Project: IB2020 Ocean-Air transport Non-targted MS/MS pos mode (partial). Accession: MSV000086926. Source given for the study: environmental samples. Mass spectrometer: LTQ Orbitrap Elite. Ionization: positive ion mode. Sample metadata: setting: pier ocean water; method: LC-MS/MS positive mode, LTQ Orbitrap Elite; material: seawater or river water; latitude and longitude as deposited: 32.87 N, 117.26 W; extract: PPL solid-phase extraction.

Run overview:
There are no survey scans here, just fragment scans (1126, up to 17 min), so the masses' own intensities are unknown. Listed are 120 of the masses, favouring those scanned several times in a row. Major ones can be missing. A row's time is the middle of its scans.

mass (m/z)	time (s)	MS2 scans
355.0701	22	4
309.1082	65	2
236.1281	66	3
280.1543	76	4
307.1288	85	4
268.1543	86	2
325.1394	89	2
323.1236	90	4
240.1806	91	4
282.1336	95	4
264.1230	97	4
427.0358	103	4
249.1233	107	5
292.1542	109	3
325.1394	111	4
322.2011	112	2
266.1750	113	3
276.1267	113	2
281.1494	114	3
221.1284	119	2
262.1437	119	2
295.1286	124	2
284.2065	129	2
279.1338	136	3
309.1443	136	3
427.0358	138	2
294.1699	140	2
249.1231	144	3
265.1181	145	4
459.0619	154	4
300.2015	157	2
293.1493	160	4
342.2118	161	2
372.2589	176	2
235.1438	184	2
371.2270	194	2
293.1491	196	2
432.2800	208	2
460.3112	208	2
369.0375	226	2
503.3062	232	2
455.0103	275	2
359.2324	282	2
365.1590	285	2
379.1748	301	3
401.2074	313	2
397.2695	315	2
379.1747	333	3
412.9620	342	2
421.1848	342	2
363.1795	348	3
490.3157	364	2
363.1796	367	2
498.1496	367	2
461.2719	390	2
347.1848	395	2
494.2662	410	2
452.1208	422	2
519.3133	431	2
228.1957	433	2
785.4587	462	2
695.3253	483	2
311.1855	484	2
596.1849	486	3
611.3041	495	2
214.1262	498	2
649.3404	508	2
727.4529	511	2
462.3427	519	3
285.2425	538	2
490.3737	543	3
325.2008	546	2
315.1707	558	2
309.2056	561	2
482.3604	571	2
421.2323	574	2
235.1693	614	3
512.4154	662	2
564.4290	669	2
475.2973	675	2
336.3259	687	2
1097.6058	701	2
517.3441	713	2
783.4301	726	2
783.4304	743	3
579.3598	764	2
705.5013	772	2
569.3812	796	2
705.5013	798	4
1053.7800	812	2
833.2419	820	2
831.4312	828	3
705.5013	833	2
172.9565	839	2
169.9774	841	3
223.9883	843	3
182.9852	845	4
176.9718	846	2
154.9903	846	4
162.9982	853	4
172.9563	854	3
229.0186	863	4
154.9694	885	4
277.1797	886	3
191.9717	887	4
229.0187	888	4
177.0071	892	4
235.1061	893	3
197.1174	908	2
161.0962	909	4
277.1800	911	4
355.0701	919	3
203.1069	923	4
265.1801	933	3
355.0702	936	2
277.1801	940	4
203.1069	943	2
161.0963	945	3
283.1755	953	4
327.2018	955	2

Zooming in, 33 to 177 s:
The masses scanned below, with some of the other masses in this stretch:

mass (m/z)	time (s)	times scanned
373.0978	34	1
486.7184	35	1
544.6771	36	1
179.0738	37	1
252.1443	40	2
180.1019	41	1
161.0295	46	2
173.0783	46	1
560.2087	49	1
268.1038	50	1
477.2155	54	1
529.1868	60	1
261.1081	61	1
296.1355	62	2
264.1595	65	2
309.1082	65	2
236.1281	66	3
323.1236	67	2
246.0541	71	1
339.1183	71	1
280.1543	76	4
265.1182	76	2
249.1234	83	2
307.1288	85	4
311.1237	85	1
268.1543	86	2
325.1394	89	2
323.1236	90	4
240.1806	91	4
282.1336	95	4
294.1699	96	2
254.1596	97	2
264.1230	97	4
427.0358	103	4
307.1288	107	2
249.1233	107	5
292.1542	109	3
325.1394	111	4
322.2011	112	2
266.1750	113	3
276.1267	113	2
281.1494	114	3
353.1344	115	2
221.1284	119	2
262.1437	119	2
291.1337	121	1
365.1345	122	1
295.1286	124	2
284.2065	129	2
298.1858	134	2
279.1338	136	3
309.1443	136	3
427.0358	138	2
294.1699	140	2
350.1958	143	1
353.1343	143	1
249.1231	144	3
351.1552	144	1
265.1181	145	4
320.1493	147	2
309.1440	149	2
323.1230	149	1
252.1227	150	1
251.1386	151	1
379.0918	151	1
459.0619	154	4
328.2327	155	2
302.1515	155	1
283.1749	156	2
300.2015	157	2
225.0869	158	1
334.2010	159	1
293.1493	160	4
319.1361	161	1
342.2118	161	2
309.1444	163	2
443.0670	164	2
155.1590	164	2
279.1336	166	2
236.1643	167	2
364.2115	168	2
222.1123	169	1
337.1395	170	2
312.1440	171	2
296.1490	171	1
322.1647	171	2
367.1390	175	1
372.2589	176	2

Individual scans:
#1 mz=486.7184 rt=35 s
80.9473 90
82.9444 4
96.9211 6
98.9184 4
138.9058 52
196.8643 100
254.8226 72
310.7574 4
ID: Reads as inorganic or metal-containing ion.

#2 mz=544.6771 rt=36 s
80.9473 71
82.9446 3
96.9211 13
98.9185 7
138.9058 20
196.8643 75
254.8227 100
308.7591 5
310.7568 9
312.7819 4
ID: Reads as inorganic or metal-containing ion.

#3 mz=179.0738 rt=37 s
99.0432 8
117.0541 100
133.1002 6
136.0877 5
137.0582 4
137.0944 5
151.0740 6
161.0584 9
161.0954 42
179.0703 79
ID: Ion formula probably C7H15O3S+. Another ion of the same compound would help confirm this.
Peak assignments:
99.0432: C5H7O2+
117.0541: C5H9O3+

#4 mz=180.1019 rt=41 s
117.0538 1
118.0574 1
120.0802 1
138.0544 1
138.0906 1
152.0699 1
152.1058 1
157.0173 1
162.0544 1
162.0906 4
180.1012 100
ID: Likely formula C10H13NO2 ([M+H]+, ion C10H14NO2+).
Peak assignments:
120.0802: C8H10N+
138.0544: C7H8NO2+
138.0906: C8H12NO+
152.0699: C8H10NO2+
152.1058: C9H14NO+
162.0906: C10H12NO+
180.1012: C10H14NO2+ (precursor)

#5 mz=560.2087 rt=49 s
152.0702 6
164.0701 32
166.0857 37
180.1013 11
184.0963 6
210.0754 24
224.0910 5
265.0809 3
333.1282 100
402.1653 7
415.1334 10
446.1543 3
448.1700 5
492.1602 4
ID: Low-mass fragments fit 166.0857 C9H12NO2+, 152.0702 C8H10NO2+. Ranked ion formulas (unconfirmed): C23H34N3O13+ 0.39.

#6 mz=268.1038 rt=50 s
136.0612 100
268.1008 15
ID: Likely Adenosine, Nc1ncnc2c1ncn2C1OC(CO)C(O)C1O (C10H13N5O4, [M+H]+). This scan alone may not settle the call.
Possible structures for C10H13N5O4 [M+H]+ (probability):
Adenosine, Nc1ncnc2c1ncn2C1OC(CO)C(O)C1O: 0.70
none of these: 0.30
Peak assignments:
136.0612: C5H6N5+ protonated adenine
268.1008: C10H14N5O4+ (precursor)

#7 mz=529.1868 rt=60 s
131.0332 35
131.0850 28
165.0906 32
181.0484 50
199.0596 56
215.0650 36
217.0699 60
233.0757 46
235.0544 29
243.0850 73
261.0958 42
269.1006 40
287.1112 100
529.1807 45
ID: Low-mass fragments fit 165.0906 C10H13O2+, 131.0850 C10H11+, 131.0332 C5H7O4+.

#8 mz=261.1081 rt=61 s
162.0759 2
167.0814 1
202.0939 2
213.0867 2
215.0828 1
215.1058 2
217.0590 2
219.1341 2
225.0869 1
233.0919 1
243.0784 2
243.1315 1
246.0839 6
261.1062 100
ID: Losses from the precursor: 2 H2O to 225.0869. Low-mass fragments fit 162.0759 C6H12NO4+.

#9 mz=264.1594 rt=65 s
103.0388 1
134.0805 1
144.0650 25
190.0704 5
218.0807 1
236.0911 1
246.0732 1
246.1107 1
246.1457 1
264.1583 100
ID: Composition C15H22NO3+; not identified further.
Peak assignments:
144.0650: C6H10NO3+
264.1583: C15H22NO3+ (precursor)

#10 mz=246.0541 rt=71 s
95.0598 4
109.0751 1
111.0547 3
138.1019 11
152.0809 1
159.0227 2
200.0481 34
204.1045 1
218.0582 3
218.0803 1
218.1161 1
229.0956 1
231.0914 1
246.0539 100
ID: C8H12N3O4S+ fits the precursor's mass; [M+H]+ of C8H11N3O4S. Structure not assigned.
Peak assignments:
95.0598: C5H7N2+
111.0547: C5H7N2O+
138.1019: C7H12N3+
152.0809: C7H10N3O+
200.0481: C7H10N3O2S+
218.0582: C7H12N3O3S+
246.0539: C8H12N3O4S+ (precursor)

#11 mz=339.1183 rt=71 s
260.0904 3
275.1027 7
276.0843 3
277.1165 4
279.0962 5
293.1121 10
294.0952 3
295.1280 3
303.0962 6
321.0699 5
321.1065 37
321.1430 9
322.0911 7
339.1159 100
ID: Likely formula C15H18N2O7 ([M+H]+, ion C15H19N2O7+).
Peak assignments:
260.0904: C14H14NO4+
277.1165: C14H17N2O4+
279.0962: C13H15N2O5+
293.1121: C14H17N2O5+
294.0952: C14H16NO6+
295.1280: C14H19N2O5+
303.0962: C15H15N2O5+
321.1065: C15H17N2O6+
322.0911: C15H16NO7+
339.1159: C15H19N2O7+ (precursor)

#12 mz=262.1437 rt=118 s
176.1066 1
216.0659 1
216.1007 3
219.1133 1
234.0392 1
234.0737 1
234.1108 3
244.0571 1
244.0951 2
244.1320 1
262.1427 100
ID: Composition C15H20NO3+; not identified further. Another ion of the same compound would help confirm this.
Peak assignments:
176.1066: C11H14NO+
216.1007: C13H14NO2+
234.1108: C13H16NO3+
244.1320: C15H18NO2+
262.1427: C15H20NO3+ (precursor)

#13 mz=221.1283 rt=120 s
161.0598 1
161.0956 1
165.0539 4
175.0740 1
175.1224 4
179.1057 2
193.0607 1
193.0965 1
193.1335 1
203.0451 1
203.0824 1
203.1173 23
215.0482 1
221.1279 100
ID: Likely formula C12H16N2O2 ([M+H]+, ion C12H17N2O2+).
Possible structures for C12H16N2O2 [M+H]+ (probability):
4-(5,6,7,8-tetrahydro-1,8-naphthyridin-2-yl)butanoic acid, O=C(O)CCCc1ccc2c(n1)NCCC2: 0.16
none of these: 0.84
Peak assignments:
175.0740: C11H11O2+
175.1224: C11H15N2+
179.1057: C11H15O2+
193.1335: C11H17N2O+
203.1173: C12H15N2O+
221.1279: C12H17N2O2+ (precursor)

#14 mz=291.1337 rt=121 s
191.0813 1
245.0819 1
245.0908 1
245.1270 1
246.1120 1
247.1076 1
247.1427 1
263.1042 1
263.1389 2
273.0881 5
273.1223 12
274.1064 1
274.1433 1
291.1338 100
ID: Composition C15H19N2O4+; not identified further.
Peak assignments:
191.0813: C10H11N2O2+
245.0908: C13H13N2O3+
245.1270: C14H17N2O2+
246.1120: C14H16NO3+
247.1076: C13H15N2O3+
247.1427: C14H19N2O2+
273.1223: C15H17N2O3+
274.1064: C15H16NO4+
291.1338: C15H19N2O4+ (precursor)

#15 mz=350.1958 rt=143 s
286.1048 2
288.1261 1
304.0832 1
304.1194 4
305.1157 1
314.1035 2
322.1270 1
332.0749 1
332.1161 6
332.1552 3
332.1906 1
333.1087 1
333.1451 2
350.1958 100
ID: Not annotated.

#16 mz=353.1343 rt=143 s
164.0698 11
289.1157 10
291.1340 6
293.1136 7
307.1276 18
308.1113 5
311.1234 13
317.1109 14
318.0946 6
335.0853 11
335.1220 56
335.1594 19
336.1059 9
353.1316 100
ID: Ion formula probably C16H21N2O7+. This scan alone may not settle the call.
Peak assignments:
164.0698: C9H10NO2+
307.1276: C15H19N2O5+
308.1113: C15H18NO6+
311.1234: C14H19N2O6+
317.1109: C16H17N2O5+
335.1220: C16H19N2O6+
336.1059: C16H18NO7+
353.1316: C16H21N2O7+ (precursor)

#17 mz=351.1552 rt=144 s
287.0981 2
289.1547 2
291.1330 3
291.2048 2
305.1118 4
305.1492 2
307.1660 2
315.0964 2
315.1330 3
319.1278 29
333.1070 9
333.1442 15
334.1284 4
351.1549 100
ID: Ion formula probably C17H23N2O6+.
Peak assignments:
291.1330: C15H19N2O4+
305.1118: C15H17N2O5+
305.1492: C16H21N2O4+
315.1330: C17H19N2O4+
319.1278: C16H19N2O5+
351.1549: C17H23N2O6+ (precursor)

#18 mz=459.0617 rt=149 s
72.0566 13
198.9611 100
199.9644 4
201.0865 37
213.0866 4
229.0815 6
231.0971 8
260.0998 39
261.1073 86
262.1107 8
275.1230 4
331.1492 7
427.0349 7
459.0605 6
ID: Ranked ion formulas (unconfirmed): C18H20ClN2O8S+ 0.18.

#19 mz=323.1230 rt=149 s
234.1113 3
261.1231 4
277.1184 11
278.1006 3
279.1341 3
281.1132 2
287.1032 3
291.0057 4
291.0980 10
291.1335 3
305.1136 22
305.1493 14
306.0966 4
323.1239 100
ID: Ion formula probably C15H19N2O6+.

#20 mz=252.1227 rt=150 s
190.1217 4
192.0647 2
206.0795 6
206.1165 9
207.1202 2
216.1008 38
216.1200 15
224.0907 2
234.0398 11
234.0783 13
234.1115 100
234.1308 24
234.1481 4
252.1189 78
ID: Losses from the precursor: H2O to 234.1115, 2 H2O to 216.1008. Ranked ion formulas (unconfirmed): C13H18NO4+ 0.91. The first would be C13H17NO4 as [M+H]+. If C13H18NO4+: peaks explained: 234.1115 C13H16NO3+, 216.1008 C13H14NO2+, 206.1165 C12H16NO2+, 206.0795 C11H12NO3+, 190.1217 C12H16NO+.

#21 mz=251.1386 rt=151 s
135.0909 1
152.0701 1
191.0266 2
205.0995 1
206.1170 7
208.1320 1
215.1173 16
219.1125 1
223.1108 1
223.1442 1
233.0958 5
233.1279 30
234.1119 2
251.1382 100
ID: Composition C13H19N2O3+; not identified further.
Peak assignments:
206.1170: C12H16NO2+
215.1173: C13H15N2O+
233.1279: C13H17N2O2+
234.1119: C13H16NO3+
251.1382: C13H19N2O3+ (precursor)

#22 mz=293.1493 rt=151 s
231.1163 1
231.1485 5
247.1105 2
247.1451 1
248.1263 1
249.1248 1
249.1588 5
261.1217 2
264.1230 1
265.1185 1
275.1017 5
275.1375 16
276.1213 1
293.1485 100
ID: Tentatively Epiderstatin, CC1CC(C)C(O)=NC1=CC(=O)CC1CC(=O)N=C(O)C1 (C15H20N2O4, [M+H]+).
Possible structures for C15H20N2O4 [M+H]+ (probability):
Epiderstatin, CC1CC(C)C(O)=NC1=CC(=O)CC1CC(=O)N=C(O)C1: 0.56
CC1(C)CC(=N)C(=C(O)CC2CC(=O)NC(=O)C2)C(=O)C1: 0.03
none of these: 0.41
Peak assignments:
231.1485: C14H19N2O+
248.1263: C14H18NO3+
249.1588: C14H21N2O2+
261.1217: C14H17N2O3+
275.1375: C15H19N2O3+
276.1213: C15H18NO4+
293.1485: C15H21N2O4+ (precursor)

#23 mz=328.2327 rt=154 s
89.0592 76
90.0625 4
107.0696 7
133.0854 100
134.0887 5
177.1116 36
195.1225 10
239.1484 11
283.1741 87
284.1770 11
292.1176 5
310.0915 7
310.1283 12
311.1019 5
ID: Likely formula C14H30O7 ([M+NH4]+, ion C14H34NO7+). Likely class: Organooxygen compounds.
Possible structures for C14H30O7 [M+NH4]+ (probability):
CCOCCOCCOCCOCCOCCOCCO: 0.60
none of these: 0.40
Peak assignments:
89.0592: C4H9O2+
107.0696: C4H11O3+
133.0854: C6H13O3+
177.1116: C8H17O4+
195.1225: C8H19O5+
239.1484: C10H23O6+
283.1741: C12H27O7+

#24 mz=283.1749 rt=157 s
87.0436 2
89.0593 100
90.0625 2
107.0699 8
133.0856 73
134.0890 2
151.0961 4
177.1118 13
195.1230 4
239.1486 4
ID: Putatively Hexaethylene glycol (C12H26O7, [M+H]+): OCCOCCOCCOCCOCCOCCO. Class: Organic oxygen compounds > Organooxygen compounds.
Peak assignments:
87.0436: C4H7O2+
89.0593: C4H9O2+
133.0856: C6H13O3+
151.0961: C6H15O4+
177.1118: C8H17O4+
239.1486: C10H23O6+

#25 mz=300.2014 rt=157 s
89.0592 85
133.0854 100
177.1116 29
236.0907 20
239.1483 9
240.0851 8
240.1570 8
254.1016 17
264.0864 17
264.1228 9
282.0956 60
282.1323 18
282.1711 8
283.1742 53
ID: Comes out with scan 24, and the two masses fit one molecule, C12H26O7, as [M+H]+ there and [M+NH4]+ here. Tentatively Hexaethylene glycol, OCCOCCOCCOCCOCCOCCO (C12H26O7, [M+NH4]+). This scan alone may not settle the call.
Possible structures for C12H26O7 [M+NH4]+ (probability):
Hexaethylene glycol, OCCOCCOCCOCCOCCOCCO: 0.54
none of these: 0.46
Peak assignments:
89.0592: C4H9O2+
133.0854: C6H13O3+
239.1483: C10H23O6+
283.1742: C12H27O7+

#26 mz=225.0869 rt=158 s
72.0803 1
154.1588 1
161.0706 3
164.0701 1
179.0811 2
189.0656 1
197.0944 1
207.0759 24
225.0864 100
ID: Likely formula C10H12N2O4 ([M+H]+, ion C10H13N2O4+).
Peak assignments:
161.0706: C9H9N2O+
179.0811: C9H11N2O2+
189.0656: C10H9N2O2+
207.0759: C10H11N2O3+
225.0864: C10H13N2O4+ (precursor)

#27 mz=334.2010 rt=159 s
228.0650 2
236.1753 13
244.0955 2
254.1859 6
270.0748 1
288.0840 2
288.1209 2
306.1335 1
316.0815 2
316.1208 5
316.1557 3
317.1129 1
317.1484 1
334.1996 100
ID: Ion formula probably C19H28NO4+.
Peak assignments:
236.1753: C15H24O2+•
334.1996: C19H28NO4+ (precursor)

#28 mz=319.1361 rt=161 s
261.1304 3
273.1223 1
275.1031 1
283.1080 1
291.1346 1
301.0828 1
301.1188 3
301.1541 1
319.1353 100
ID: Probably not a sample metabolite as such: calcium adduct ion, CaC12H27N2O3S+.

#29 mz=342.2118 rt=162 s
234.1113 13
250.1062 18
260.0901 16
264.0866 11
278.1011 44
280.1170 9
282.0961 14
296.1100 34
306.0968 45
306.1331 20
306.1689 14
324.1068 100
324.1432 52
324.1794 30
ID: Ion formula probably C14H32NO8+.

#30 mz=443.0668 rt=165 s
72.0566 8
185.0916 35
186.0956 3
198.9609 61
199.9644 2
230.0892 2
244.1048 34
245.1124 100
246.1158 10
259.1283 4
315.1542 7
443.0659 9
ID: Ranked ion formulas (unconfirmed): C18H20ClN2O7S+ 0.09.

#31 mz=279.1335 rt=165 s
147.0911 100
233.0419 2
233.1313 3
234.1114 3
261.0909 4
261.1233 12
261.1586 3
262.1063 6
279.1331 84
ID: Likely alpha-ribazole, Cc1cc2ncn(C3OC(CO)C(O)C3O)c2cc1C (C14H18N2O4, [M+H]+). Likely class: Nucleoside and nucleotide analogues.
Possible structures for C14H18N2O4 [M+H]+ (probability):
alpha-ribazole, Cc1cc2ncn(C3OC(CO)C(O)C3O)c2cc1C: 0.81
none of these: 0.19
Peak assignments:
147.0911: C9H11N2+
262.1063: C14H16NO4+
279.1331: C14H19N2O4+ (precursor)

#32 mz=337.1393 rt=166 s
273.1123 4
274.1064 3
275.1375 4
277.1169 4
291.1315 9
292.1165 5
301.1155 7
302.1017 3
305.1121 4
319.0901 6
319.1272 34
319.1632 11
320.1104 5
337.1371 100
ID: Ion formula probably C16H21N2O6+.
Peak assignments:
274.1064: C15H16NO4+
275.1375: C15H19N2O3+
277.1169: C14H17N2O4+
292.1165: C15H18NO5+
302.1017: C16H16NO5+
305.1121: C15H17N2O5+
319.1272: C16H19N2O5+
337.1371: C16H21N2O6+ (precursor)

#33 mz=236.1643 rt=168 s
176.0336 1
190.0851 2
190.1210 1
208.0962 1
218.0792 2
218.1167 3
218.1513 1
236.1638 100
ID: Ion formula probably C14H22NO2+. This scan alone may not settle the call.

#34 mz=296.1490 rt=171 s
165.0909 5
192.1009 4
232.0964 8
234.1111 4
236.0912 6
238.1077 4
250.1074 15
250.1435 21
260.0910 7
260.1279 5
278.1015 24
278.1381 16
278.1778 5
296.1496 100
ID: Likely formula C15H21NO5 ([M+H]+, ion C15H22NO5+).
Peak assignments:
165.0909: C10H13O2+
192.1009: C11H14NO2+
232.0964: C13H14NO3+
234.1111: C13H16NO3+
236.0912: C12H14NO4+
250.1435: C14H20NO3+
260.1279: C15H18NO3+
278.1381: C15H20NO4+
296.1496: C15H22NO5+ (precursor)

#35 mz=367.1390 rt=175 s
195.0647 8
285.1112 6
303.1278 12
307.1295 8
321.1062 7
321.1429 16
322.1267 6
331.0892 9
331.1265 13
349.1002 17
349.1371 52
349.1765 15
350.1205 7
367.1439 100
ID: No annotation.

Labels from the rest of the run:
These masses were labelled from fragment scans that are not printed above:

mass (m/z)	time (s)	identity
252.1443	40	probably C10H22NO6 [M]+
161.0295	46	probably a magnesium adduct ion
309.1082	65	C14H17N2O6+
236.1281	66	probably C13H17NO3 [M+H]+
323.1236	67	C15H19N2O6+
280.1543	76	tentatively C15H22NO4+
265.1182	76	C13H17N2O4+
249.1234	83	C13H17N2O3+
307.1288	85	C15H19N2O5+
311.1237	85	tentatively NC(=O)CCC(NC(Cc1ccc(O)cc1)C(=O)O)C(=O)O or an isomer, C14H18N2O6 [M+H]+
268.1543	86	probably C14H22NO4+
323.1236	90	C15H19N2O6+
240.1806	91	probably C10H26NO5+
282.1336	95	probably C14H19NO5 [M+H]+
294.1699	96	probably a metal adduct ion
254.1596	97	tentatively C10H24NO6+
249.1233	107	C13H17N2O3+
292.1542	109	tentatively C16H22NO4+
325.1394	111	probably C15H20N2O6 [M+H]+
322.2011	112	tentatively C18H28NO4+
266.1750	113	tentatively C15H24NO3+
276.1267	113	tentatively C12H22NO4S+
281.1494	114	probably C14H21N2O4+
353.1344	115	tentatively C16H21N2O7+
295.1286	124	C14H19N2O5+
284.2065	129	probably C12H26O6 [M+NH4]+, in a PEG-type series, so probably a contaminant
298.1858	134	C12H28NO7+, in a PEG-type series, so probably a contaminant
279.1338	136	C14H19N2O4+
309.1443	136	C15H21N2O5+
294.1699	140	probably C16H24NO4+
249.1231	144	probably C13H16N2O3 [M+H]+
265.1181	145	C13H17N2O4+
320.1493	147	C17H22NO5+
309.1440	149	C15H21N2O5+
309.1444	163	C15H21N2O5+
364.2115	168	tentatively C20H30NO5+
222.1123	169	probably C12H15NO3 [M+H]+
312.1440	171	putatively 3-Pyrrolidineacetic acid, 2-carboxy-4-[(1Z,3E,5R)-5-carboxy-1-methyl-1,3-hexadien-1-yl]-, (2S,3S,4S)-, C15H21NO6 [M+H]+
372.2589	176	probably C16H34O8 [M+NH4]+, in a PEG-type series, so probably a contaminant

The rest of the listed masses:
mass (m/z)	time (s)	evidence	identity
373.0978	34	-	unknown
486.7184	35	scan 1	probably an inorganic or metal-containing ion
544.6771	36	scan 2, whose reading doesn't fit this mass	unknown
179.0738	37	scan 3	tentatively C7H15O3S+
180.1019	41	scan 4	probably C10H13NO2 [M+H]+
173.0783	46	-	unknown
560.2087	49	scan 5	unknown
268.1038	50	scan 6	likely Adenosine, C10H13N5O4 [M+H]+
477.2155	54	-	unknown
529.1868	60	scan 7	unknown
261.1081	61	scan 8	unknown
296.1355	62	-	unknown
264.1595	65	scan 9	C15H22NO3+
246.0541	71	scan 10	probably C8H11N3O4S [M+H]+
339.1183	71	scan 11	probably C15H18N2O7 [M+H]+
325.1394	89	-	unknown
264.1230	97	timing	probably [M+H-H2O]+ of the molecule that gives 282.1336 (C14H19NO5)
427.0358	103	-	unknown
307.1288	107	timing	probably [M+H-H2O]+ of the molecule that gives 325.1394 (C15H20N2O6)
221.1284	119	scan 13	probably C12H16N2O2 [M+H]+
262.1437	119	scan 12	probably C15H20NO3+
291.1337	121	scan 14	C15H19N2O4+
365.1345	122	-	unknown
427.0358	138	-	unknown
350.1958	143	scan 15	unknown
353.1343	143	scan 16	tentatively C16H21N2O7+
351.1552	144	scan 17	tentatively C17H23N2O6+
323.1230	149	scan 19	tentatively C15H19N2O6+
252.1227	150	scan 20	unknown
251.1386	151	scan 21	C13H19N2O3+
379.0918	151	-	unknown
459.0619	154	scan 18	unknown
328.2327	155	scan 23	probably C14H30O7 [M+NH4]+, in a PEG-type series, so probably a contaminant
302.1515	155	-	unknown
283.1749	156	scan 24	putatively Hexaethylene glycol, C12H26O7 [M+H]+, usually a lab contaminant
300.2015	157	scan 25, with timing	probably [M+NH4]+ of the molecule that gives 283.1749 (putatively Hexaethylene glycol), usually a lab contaminant
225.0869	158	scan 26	probably C10H12N2O4 [M+H]+
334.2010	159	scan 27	tentatively C19H28NO4+
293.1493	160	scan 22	tentatively Epiderstatin, C15H20N2O4 [M+H]+
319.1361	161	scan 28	probably a calcium adduct ion
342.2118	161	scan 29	tentatively C14H32NO8+, in a PEG-type series, so probably a contaminant
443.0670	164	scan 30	unknown
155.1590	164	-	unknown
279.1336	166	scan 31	likely alpha-ribazole, C14H18N2O4 [M+H]+
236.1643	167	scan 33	tentatively C14H22NO2+
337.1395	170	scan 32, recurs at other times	tentatively C16H21N2O6+ (perhaps background, or a peak's tail)
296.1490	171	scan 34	probably C15H21NO5 [M+H]+
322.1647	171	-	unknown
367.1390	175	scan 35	unknown

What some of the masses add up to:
- At 95 s, 2 masses probably come from one molecule, C14H19NO5: 282.1336 [M+H]+ and 264.1230 [M+H-H2O]+.
- At 111 s, 2 masses probably come from one molecule, C15H20N2O6: 325.1394 [M+H]+ and 307.1288 [M+H-H2O]+.
- At 156 s, 2 masses probably come from one molecule, putatively Hexaethylene glycol (C12H26O7), usually a lab contaminant: 283.1749 [M+H]+ and 300.2015 [M+NH4]+.